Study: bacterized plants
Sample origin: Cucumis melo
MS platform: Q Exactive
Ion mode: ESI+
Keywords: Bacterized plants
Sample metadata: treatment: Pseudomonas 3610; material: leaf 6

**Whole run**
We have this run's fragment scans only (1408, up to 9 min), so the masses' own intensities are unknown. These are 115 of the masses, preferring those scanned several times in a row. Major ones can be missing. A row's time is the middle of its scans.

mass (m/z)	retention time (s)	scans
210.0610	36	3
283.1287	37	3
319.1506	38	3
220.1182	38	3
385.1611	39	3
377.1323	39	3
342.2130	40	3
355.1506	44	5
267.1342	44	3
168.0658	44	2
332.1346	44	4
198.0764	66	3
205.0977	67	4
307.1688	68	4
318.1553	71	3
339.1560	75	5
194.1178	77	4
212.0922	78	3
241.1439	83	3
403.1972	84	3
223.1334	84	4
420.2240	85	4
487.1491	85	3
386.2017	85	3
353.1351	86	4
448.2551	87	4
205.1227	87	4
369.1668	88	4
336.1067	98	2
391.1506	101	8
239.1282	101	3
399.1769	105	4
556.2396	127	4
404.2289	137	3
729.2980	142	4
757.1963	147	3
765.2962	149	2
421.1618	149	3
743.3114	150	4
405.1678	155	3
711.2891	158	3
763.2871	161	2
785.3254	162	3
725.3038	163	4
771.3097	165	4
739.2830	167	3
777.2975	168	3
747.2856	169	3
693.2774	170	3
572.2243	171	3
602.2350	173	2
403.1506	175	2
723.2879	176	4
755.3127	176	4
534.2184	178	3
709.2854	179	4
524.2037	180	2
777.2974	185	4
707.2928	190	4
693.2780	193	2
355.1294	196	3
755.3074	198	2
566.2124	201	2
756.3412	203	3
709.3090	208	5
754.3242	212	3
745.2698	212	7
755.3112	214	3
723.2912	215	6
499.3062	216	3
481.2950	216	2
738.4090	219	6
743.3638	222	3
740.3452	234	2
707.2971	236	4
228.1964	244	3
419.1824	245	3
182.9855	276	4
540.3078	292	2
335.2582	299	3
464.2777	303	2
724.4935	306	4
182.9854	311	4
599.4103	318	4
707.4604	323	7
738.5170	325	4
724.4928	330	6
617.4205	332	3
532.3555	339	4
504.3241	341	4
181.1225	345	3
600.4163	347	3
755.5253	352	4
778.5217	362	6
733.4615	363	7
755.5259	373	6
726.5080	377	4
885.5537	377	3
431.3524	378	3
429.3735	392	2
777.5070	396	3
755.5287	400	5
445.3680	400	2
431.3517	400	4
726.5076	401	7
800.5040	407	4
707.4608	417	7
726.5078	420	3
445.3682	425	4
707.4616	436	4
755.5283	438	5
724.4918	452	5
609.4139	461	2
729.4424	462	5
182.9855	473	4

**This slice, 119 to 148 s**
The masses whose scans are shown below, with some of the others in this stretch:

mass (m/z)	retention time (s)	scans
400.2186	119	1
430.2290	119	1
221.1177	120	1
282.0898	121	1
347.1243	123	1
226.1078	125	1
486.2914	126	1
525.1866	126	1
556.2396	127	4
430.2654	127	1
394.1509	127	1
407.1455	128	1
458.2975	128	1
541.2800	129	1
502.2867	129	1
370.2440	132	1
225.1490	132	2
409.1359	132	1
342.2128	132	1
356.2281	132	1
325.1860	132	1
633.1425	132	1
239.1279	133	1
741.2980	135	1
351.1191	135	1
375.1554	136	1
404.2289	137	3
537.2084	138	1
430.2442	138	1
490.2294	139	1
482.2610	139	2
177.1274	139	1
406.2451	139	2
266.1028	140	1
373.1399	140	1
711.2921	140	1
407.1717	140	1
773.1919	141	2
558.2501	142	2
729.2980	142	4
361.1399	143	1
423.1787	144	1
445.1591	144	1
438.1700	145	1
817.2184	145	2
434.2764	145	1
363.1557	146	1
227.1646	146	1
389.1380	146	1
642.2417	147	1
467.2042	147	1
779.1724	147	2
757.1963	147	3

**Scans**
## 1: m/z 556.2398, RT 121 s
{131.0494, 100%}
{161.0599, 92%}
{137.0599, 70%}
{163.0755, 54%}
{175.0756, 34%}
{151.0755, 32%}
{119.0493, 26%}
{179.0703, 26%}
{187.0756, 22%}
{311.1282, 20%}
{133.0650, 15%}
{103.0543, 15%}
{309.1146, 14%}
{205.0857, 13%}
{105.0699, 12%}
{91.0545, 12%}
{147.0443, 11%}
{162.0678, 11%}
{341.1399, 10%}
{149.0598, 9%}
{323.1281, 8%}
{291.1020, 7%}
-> [M+NH4]+ of C26H34O12; a weak lead is COc1cc(C(OC2OC(CO)C(O)C(O)C2O)C(CO)Oc2ccc(C=CCO)cc2OC)ccc1O or something close to it. Estimated probability 0.53.
Annotated peaks:
  91.0545 = C7H7+
  103.0543 = C8H7+
  105.0699 = C8H9+
  119.0493 = C8H7O+
  131.0494 = C9H7O+
  133.0650 = C9H9O+
  137.0599 = C8H9O2+
  147.0443 = C9H7O2+
  149.0598 = C9H9O2+
  151.0755 = C9H11O2+
  161.0599 = C10H9O2+
  162.0678 = C10H10O2+•
  163.0755 = C10H11O2+
  175.0756 = C11H11O2+
  179.0703 = C10H11O3+
  187.0756 = C12H11O2+
  205.0857 = C12H13O3+
  291.1020 = C19H15O3+

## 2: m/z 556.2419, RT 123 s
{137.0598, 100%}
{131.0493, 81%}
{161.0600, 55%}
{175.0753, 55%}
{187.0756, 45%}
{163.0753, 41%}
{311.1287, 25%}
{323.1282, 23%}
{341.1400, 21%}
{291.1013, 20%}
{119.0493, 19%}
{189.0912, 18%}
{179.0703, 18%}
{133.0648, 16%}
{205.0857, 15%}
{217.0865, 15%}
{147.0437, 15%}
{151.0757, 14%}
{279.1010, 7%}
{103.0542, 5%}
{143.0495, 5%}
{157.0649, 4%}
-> [M+NH4]+ of C26H34O12; a weak lead is COc1cc(C(OC2OC(CO)C(O)C(O)C2O)C(CO)Oc2ccc(C=CCO)cc2OC)ccc1O or something close to it. Estimated probability 0.53.
Annotated peaks:
  103.0542 = C8H7+
  119.0493 = C8H7O+
  131.0493 = C9H7O+
  133.0648 = C9H9O+
  137.0598 = C8H9O2+
  143.0495 = C10H7O+
  147.0437 = C9H7O2+
  151.0757 = C9H11O2+
  157.0649 = C11H9O+
  161.0600 = C10H9O2+
  163.0753 = C10H11O2+
  175.0753 = C11H11O2+
  179.0703 = C10H11O3+
  187.0756 = C12H11O2+
  189.0912 = C12H13O2+
  205.0857 = C12H13O3+
  217.0865 = C13H13O3+
  279.1010 = C18H15O3+
  291.1013 = C19H15O3+

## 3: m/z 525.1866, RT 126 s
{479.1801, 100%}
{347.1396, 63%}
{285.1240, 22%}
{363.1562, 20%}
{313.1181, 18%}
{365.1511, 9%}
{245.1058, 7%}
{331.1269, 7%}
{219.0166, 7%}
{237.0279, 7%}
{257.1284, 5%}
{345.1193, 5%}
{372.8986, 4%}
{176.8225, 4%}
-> Losses from the precursor: CH2O2 to 479.1801. Ranked ion formulas (unconfirmed): C27H29N2O9+, score 0.57. Top candidate: [M+H]+ of C27H28N2O9. Under C27H29N2O9+: assigned ions: 479.1801 C26H27N2O7+, 365.1511 C21H21N2O4+, 363.1562 C18H23N2O6+, 347.1396 C21H19N2O3+, 345.1193 C15H21O9+, 313.1181 C17H17N2O4+, 285.1240 C16H17N2O3+, 257.1284 C15H17N2O2+.

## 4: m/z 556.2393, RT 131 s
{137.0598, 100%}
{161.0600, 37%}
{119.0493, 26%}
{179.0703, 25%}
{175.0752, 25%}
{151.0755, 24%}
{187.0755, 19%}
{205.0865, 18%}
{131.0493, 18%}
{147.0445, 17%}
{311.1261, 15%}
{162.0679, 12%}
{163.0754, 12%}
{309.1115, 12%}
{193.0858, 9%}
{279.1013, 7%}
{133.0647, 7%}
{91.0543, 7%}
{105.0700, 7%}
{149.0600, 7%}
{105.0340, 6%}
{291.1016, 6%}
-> [M+NH4]+ of C26H34O12; a weak lead is COc1cc(C(OC2OC(CO)C(O)C(O)C2O)C(CO)Oc2ccc(C=CCO)cc2OC)ccc1O or something close to it. Estimated probability 0.53.
Annotated peaks:
  91.0543 = C7H7+
  105.0340 = C7H5O+
  105.0700 = C8H9+
  119.0493 = C8H7O+
  131.0493 = C9H7O+
  133.0647 = C9H9O+
  137.0598 = C8H9O2+
  147.0445 = C9H7O2+
  149.0600 = C9H9O2+
  151.0755 = C9H11O2+
  161.0600 = C10H9O2+
  162.0679 = C10H10O2+•
  163.0754 = C10H11O2+
  175.0752 = C11H11O2+
  179.0703 = C10H11O3+
  187.0755 = C12H11O2+
  193.0858 = C11H13O3+
  205.0865 = C12H13O3+
  279.1013 = C18H15O3+
  291.1016 = C19H15O3+

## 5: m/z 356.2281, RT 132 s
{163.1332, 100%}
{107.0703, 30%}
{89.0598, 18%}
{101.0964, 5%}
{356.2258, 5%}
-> Ion formula probably C15H34NO8+. Estimated probability 0.70.
Annotated peaks:
  89.0598 = C4H9O2+
  101.0964 = C6H13O+
  107.0703 = C4H11O3+
  163.1332 = C8H19O3+
  356.2258 = precursor

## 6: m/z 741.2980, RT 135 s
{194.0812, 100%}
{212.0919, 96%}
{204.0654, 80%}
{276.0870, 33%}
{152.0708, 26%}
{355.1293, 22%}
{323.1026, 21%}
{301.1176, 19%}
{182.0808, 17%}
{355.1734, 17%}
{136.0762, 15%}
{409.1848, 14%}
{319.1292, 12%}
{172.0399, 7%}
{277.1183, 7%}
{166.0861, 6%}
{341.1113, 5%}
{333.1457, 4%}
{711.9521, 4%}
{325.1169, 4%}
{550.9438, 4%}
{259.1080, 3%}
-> Fragments with one fitting formula: 152.0708 C8H10NO2+, 136.0762 C8H10NO+.

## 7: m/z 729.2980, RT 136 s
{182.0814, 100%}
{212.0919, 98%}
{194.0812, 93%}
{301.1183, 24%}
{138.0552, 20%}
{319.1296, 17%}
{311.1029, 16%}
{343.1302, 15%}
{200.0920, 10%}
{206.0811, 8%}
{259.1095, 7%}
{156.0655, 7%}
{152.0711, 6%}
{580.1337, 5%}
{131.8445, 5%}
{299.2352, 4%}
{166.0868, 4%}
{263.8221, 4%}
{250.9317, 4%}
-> Ion formula probably C35H45N4O13+. Another ion of the same compound would help confirm this. Estimated probability 0.57.
Annotated peaks:
  138.0552 = C7H8NO2+
  152.0711 = C8H10NO2+
  156.0655 = C7H10NO3+
  166.0868 = C9H12NO2+
  182.0814 = C9H12NO3+
  194.0812 = C10H12NO3+
  200.0920 = C9H14NO4+
  206.0811 = C11H12NO3+
  212.0919 = C10H14NO4+
  301.1183 = C16H17N2O4+
  311.1029 = C17H15N2O4+
  319.1296 = C16H19N2O5+
  343.1302 = C18H19N2O5+

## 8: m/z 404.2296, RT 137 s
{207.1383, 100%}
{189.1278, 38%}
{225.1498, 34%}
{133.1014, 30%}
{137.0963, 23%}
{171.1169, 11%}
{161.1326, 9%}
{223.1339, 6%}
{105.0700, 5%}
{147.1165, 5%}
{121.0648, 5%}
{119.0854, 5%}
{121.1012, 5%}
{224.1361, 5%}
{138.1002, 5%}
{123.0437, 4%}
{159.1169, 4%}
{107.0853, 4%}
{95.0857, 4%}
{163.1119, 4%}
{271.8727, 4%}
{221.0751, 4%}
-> C19H34NO8+; most likely C19H30O8 as [M+NH4]+. No structure assigned. Estimated probability 0.90.
Annotated peaks:
  95.0857 = C7H11+
  105.0700 = C8H9+
  107.0853 = C8H11+
  119.0854 = C9H11+
  121.0648 = C8H9O+
  121.1012 = C9H13+
  123.0437 = C7H7O2+
  133.1014 = C10H13+
  137.0963 = C9H13O+
  147.1165 = C11H15+
  159.1169 = C12H15+
  161.1326 = C12H17+
  171.1169 = C13H15+
  189.1278 = C13H17O+
  207.1383 = C13H19O2+
  223.1339 = C13H19O3+

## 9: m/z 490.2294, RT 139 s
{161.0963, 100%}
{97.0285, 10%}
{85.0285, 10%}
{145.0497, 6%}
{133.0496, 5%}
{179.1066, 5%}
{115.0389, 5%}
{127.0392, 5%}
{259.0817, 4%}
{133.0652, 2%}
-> C22H36NO11+; most likely C22H32O11 as [M+NH4]+. No structure assigned. Estimated probability 0.99.
Annotated peaks:
  85.0285 = C4H5O2+
  97.0285 = C5H5O2+
  115.0389 = C5H7O3+
  127.0392 = C6H7O3+
  133.0496 = C5H9O4+
  145.0497 = C6H9O4+
  161.0963 = C11H13O+
  179.1066 = C11H15O2+

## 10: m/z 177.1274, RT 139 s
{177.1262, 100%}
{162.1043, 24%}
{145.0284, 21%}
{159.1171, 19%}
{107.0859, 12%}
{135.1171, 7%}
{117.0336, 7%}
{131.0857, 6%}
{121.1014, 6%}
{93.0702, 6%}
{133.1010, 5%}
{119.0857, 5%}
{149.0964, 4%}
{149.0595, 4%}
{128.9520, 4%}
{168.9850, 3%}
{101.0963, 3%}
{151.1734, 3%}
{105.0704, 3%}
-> The ion is C12H17O+. Estimated probability 0.99.
Annotated peaks:
  93.0702 = C7H9+ (C5H8O lost)
  101.0963 = C6H13O+ (C6H4 lost)
  105.0704 = C8H9+ (C4H8O lost)
  107.0859 = C8H11+ (C4H6O lost)
  119.0857 = C9H11+ (C3H6O lost)
  121.1014 = C9H13+ (C3H4O lost)
  131.0857 = C10H11+ (C2H6O lost)
  133.1010 = C10H13+ (C2H4O lost)
  135.1171 = C10H15+ (C2H2O lost)
  149.0964 = C10H13O+ (C2H4 lost)
  159.1171 = C12H15+ (H2O lost)
  162.1043 = C11H14O+•
  177.1262 = precursor

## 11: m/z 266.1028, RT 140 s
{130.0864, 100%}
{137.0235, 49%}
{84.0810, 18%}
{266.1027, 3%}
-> C13H16NO5+; most likely C13H15NO5 as [M+H]+. No structure assigned. Estimated probability 1.00.
Possible structures for C13H15NO5 [M+H]+ (probability):
  1-(2,4-dihydroxybenzoyl)piperidine-2-carboxylic acid, O=C(O)C1CCCCN1C(=O)c1ccc(O)cc1O 0.16
  1-(2,5-dihydroxybenzoyl)piperidine-2-carboxylic acid, O=C(O)C1CCCCN1C(=O)c1cc(O)ccc1O 0.04
  CC1(C(=O)O)CCCN1C(=O)c1ccc(O)cc1O 0.04
  1-(2,3-dihydroxybenzoyl)piperidine-2-carboxylic acid, O=C(O)C1CCCCN1C(=O)c1cccc(O)c1O 0.04
  other 0.72
Annotated peaks:
  84.0810 = C5H10N+
  130.0864 = C6H12NO2+
  137.0235 = C7H5O3+
  266.1027 = precursor

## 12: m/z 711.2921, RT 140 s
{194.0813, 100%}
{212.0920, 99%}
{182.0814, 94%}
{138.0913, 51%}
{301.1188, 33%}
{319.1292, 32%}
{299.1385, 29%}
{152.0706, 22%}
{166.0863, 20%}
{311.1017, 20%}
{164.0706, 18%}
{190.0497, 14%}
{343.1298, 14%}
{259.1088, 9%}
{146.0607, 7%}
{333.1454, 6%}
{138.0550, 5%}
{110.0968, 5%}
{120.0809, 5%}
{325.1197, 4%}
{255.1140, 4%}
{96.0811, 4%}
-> Fragments with one fitting formula: 152.0706 C8H10NO2+, 138.0913 C8H12NO+, 138.0550 C7H8NO2+. Ranked ion formulas (unconfirmed): C40H43N2O10+, score 0.29.

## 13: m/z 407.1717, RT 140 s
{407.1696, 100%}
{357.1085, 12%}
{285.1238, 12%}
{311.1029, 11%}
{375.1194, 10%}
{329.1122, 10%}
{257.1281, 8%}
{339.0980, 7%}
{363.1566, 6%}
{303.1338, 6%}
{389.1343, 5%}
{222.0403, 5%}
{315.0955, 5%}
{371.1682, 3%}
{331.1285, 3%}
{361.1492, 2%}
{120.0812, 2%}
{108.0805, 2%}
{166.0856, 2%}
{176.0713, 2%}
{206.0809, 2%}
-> Fragments with one fitting formula: 120.0812 C8H10N+, 108.0805 C7H10N+.

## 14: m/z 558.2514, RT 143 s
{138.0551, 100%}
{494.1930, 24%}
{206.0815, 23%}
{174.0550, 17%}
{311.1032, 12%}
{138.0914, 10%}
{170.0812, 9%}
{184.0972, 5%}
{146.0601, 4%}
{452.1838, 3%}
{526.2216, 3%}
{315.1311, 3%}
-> Fragments with one fitting formula: 170.0812 C8H12NO3+, 138.0914 C8H12NO+, 138.0551 C7H8NO2+.

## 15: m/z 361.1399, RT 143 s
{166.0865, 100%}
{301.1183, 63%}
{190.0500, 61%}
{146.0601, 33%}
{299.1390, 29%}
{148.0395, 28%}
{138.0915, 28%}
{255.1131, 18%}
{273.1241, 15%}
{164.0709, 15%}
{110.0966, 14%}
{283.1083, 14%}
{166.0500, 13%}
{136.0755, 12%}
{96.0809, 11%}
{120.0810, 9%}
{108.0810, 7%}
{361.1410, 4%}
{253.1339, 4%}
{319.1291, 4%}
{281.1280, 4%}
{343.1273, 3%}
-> The ion is C18H21N2O6+. Estimated probability 0.96.
Annotated peaks:
  96.0809 = C6H10N+
  108.0810 = C7H10N+
  110.0966 = C7H12N+
  120.0810 = C8H10N+
  136.0755 = C8H10NO+
  138.0915 = C8H12NO+
  146.0601 = C9H8NO+
  148.0395 = C8H6NO2+
  164.0709 = C9H10NO2+
  166.0500 = C8H8NO3+
  166.0865 = C9H12NO2+
  190.0500 = C10H8NO3+
  255.1131 = C15H15N2O2+
  273.1241 = C15H17N2O3+ (C3H4O3 lost)
  283.1083 = C16H15N2O3+ (C2H6O3 lost)
  299.1390 = C17H19N2O3+ (CH2O3 lost)
  301.1183 = C16H17N2O4+ (C2H4O2 lost)
  361.1410 = precursor

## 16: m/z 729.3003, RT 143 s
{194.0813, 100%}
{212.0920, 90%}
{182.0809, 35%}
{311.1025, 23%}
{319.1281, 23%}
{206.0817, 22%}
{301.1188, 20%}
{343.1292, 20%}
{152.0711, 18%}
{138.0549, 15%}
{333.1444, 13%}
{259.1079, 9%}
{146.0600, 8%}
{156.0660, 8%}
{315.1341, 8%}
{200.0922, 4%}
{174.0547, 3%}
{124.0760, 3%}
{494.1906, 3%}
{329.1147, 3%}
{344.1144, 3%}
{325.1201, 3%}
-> Ion formula probably C35H45N4O13+. Another ion of the same compound would help confirm this. Estimated probability 0.60.
Annotated peaks:
  138.0549 = C7H8NO2+
  146.0600 = C9H8NO+
  152.0711 = C8H10NO2+
  156.0660 = C7H10NO3+
  182.0809 = C9H12NO3+
  194.0813 = C10H12NO3+
  200.0922 = C9H14NO4+
  206.0817 = C11H12NO3+
  212.0920 = C10H14NO4+
  259.1079 = C14H15N2O3+
  301.1188 = C16H17N2O4+
  311.1025 = C17H15N2O4+
  315.1341 = C17H19N2O4+
  319.1281 = C16H19N2O5+
  333.1444 = C17H21N2O5+
  343.1292 = C18H19N2O5+

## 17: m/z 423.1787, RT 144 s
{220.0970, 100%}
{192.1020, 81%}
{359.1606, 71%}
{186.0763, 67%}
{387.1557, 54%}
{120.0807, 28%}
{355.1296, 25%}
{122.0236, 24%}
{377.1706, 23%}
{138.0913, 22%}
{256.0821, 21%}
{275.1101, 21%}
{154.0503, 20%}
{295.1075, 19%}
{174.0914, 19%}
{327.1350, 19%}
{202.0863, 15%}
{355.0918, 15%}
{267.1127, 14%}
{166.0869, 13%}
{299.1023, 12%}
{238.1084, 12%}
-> Reads as calcium adduct ion (CaC17H32N2O6Na+). Estimated probability 0.53.

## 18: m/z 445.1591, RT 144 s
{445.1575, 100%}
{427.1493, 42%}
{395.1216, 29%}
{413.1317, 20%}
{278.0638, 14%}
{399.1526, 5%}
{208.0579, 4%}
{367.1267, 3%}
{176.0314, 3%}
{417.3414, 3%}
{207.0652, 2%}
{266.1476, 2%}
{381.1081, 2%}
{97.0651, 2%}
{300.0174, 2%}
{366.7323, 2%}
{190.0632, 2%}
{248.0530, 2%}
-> Losses from the precursor: H2O to 427.1493, CH4O to 413.1317, CH2O2 to 399.1526. Ranked ion formulas (unconfirmed): C20H26N2NaO8+, score 0.90. Top candidate: [M+Na]+ of C20H26N2O8. Under C20H26N2NaO8+: fragments: 427.1493 C20H24N2NaO7+, 413.1317 C19H22N2NaO7+, 399.1526 C19H24N2NaO6+, 367.1267 C18H20N2NaO5+, 278.0638 C11H13NNaO6+, 248.0530 C10H11NNaO5+, 208.0579 C8H11NNaO4+, 207.0652 C11H11O4+, 190.0632 C12H9NNa+, 176.0314 C7H7NNaO3+, 97.0651 C6H9O+.

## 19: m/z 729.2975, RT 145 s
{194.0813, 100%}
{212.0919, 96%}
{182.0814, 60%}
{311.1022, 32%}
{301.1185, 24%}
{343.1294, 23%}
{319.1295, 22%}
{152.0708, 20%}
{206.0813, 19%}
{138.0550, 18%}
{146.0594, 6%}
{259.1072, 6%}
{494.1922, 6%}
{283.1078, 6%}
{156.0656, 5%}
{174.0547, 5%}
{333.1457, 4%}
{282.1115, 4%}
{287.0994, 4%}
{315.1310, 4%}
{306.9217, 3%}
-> Ion formula probably C35H45N4O13+. Another ion of the same compound would help confirm this. Estimated probability 0.63.
Annotated peaks:
  138.0550 = C7H8NO2+
  146.0594 = C9H8NO+
  152.0708 = C8H10NO2+
  156.0656 = C7H10NO3+
  174.0547 = C10H8NO2+
  182.0814 = C9H12NO3+
  194.0813 = C10H12NO3+
  206.0813 = C11H12NO3+
  212.0919 = C10H14NO4+
  259.1072 = C14H15N2O3+
  283.1078 = C16H15N2O3+
  301.1185 = C16H17N2O4+
  311.1022 = C17H15N2O4+
  319.1295 = C16H19N2O5+
  333.1457 = C17H21N2O5+
  343.1294 = C18H19N2O5+
  494.1922 = C26H28N3O7+

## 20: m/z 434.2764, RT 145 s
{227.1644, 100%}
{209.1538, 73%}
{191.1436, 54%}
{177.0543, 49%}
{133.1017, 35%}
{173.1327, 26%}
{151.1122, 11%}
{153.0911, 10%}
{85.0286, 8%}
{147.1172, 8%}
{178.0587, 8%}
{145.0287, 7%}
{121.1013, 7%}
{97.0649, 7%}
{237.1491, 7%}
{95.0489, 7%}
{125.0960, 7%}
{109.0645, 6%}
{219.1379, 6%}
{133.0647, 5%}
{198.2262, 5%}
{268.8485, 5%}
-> C21H40NO8+; most likely C21H36O8 as [M+NH4]+. No structure assigned. Estimated probability 0.94.
Annotated peaks:
  85.0286 = C4H5O2+
  95.0489 = C6H7O+
  97.0649 = C6H9O+
  109.0645 = C7H9O+
  121.1013 = C9H13+
  125.0960 = C8H13O+
  133.0647 = C9H9O+
  133.1017 = C10H13+
  145.0287 = C9H5O2+
  147.1172 = C11H15+
  151.1122 = C10H15O+
  153.0911 = C9H13O2+
  173.1327 = C13H17+
  177.0543 = C10H9O3+
  191.1436 = C13H19O+
  209.1538 = C13H21O2+
  219.1379 = C14H19O2+
  227.1644 = C13H23O3+
  237.1491 = C14H21O3+

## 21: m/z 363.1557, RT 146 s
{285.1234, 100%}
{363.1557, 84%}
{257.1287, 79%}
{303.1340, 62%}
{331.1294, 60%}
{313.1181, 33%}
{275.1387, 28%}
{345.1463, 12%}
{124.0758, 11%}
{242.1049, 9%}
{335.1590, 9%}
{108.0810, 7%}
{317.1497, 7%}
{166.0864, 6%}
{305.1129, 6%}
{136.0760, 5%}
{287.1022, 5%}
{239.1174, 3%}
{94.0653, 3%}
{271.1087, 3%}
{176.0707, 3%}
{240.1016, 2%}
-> C18H23N2O6+; most likely C18H22N2O6 as [M+H]+. No structure assigned. Estimated probability 0.94.
Annotated peaks:
  108.0810 = C7H10N+
  124.0758 = C7H10NO+
  136.0760 = C8H10NO+
  166.0864 = C9H12NO2+
  257.1287 = C15H17N2O2+
  275.1387 = C15H19N2O3+ (C3H4O3 lost)
  285.1234 = C16H17N2O3+ (C2H6O3 lost)
  287.1022 = C15H15N2O4+ (C3H8O2 lost)
  303.1340 = C16H19N2O4+ (C2H4O2 lost)
  305.1129 = C15H17N2O5+ (C3H6O lost)
  313.1181 = C17H17N2O4+
  317.1497 = C17H21N2O4+ (CH2O2 lost)
  331.1294 = C17H19N2O5+ (CH4O lost)
  363.1557 = precursor

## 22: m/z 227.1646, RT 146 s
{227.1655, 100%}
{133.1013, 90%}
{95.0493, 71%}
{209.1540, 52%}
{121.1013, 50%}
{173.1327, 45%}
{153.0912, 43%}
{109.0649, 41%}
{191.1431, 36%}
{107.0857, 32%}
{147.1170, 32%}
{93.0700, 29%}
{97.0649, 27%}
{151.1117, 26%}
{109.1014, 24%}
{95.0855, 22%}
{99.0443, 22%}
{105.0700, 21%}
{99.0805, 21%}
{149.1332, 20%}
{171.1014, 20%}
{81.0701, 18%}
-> The ion is C13H23O3+. Estimated probability 1.00.
Annotated peaks:
  81.0701 = C6H9+
  93.0700 = C7H9+
  95.0493 = C6H7O+
  95.0855 = C7H11+
  97.0649 = C6H9O+
  99.0443 = C5H7O2+
  99.0805 = C6H11O+
  105.0700 = C8H9+
  107.0857 = C8H11+
  109.0649 = C7H9O+
  109.1014 = C8H13+
  121.1013 = C9H13+
  133.1013 = C10H13+
  147.1170 = C11H15+
  149.1332 = C11H17+ (C2H6O3 lost)
  151.1117 = C10H15O+ (C3H8O2 lost)
  153.0912 = C9H13O2+ (C4H10O lost)
  171.1014 = C9H15O3+ (C4H8 lost)
  173.1327 = C13H17+ (3 H2O lost)
  191.1431 = C13H19O+ (2 H2O lost)
  209.1540 = C13H21O2+ (H2O lost)
  227.1655 = precursor

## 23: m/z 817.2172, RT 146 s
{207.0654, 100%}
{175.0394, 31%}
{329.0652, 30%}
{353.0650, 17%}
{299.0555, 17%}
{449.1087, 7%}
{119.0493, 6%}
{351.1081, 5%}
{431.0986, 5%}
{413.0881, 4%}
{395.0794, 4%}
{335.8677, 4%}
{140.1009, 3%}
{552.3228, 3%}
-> [M+H]+ of C38H40O20; a weak lead is 7-O-(6-sinapoylglucosyl)isoorientin, COc1cc(C=CC(=O)OCC2OC(Oc3cc4oc(-c5ccc(O)c(O)c5)cc(=O)c4c(O)c3C3OC(CO)C(O)C(O)C3O)C(O)C(O)C2O)cc(OC)c1O or something close to it. Estimated probability 0.53. Class: Flavonoids.
Possible structures for C38H40O20 [M+H]+ (probability):
  7-O-(6-sinapoylglucosyl)isoorientin, COc1cc(C=CC(=O)OCC2OC(Oc3cc4oc(-c5ccc(O)c(O)c5)cc(=O)c4c(O)c3C3OC(CO)C(O)C(O)C3O)C(O)C(O)C2O)cc(OC)c1O 0.27
  other 0.73
Annotated peaks:
  119.0493 = C8H7O+
  175.0394 = C10H7O3+
  207.0654 = C11H11O4+
  299.0555 = C16H11O6+
  329.0652 = C17H13O7+
  351.1081 = C17H19O8+
  353.0650 = C19H13O7+
  431.0986 = C21H19O10+
  449.1087 = C21H21O11+

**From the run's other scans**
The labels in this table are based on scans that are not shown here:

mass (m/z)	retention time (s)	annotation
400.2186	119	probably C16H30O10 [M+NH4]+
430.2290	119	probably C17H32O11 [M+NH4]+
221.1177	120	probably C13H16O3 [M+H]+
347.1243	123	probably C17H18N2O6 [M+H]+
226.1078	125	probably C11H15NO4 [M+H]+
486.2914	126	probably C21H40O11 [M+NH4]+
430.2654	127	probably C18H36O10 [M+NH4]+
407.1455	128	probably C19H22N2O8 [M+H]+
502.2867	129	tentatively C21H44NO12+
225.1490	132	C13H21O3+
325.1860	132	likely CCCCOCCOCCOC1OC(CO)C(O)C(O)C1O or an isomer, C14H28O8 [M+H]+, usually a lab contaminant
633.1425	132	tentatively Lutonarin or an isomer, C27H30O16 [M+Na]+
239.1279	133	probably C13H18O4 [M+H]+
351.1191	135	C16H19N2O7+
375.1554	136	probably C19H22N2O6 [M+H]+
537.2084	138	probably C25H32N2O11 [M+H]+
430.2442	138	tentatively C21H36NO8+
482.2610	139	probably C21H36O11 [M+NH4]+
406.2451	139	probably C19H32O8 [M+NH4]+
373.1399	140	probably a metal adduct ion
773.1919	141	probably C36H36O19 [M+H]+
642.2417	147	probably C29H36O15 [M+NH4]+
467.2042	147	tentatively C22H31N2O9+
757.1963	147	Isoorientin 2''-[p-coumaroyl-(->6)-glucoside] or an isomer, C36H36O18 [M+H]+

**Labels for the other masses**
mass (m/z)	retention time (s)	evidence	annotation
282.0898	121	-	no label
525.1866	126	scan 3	no label
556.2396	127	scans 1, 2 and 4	tentatively COc1cc(C(OC2OC(CO)C(O)C(O)C2O)C(CO)Oc2ccc(C=CCO)cc2OC)ccc1O or an isomer, C26H34O12 [M+NH4]+
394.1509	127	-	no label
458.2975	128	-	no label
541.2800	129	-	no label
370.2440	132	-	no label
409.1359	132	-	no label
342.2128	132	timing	probably [M+NH4]+ of the molecule that gives 325.1860 (likely CCCCOCCOCCOC1OC(CO)C(O)C(O)C1O or an isomer), usually a lab contaminant
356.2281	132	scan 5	tentatively C15H34NO8+
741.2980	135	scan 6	no label
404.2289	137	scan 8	probably C19H30O8 [M+NH4]+
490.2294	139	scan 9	probably C22H32O11 [M+NH4]+
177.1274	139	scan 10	C12H17O+
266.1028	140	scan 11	probably C13H15NO5 [M+H]+
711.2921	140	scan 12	no label
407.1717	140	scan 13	no label
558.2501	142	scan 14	no label
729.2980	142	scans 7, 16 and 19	tentatively C35H45N4O13+
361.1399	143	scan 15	C18H21N2O6+
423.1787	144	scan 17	probably a calcium adduct ion
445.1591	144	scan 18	no label
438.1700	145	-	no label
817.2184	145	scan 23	tentatively 7-O-(6-sinapoylglucosyl)isoorientin or an isomer, C38H40O20 [M+H]+
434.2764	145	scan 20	probably C21H36O8 [M+NH4]+
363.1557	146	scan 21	probably C18H22N2O6 [M+H]+
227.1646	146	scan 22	C13H23O3+
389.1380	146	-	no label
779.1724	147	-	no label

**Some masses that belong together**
- At 132 s, 2 masses probably come from one molecule, likely CCCCOCCOCCOC1OC(CO)C(O)C(O)C1O or an isomer (C14H28O8), usually a lab contaminant: 325.1860 [M+H]+ and 342.2128 [M+NH4]+.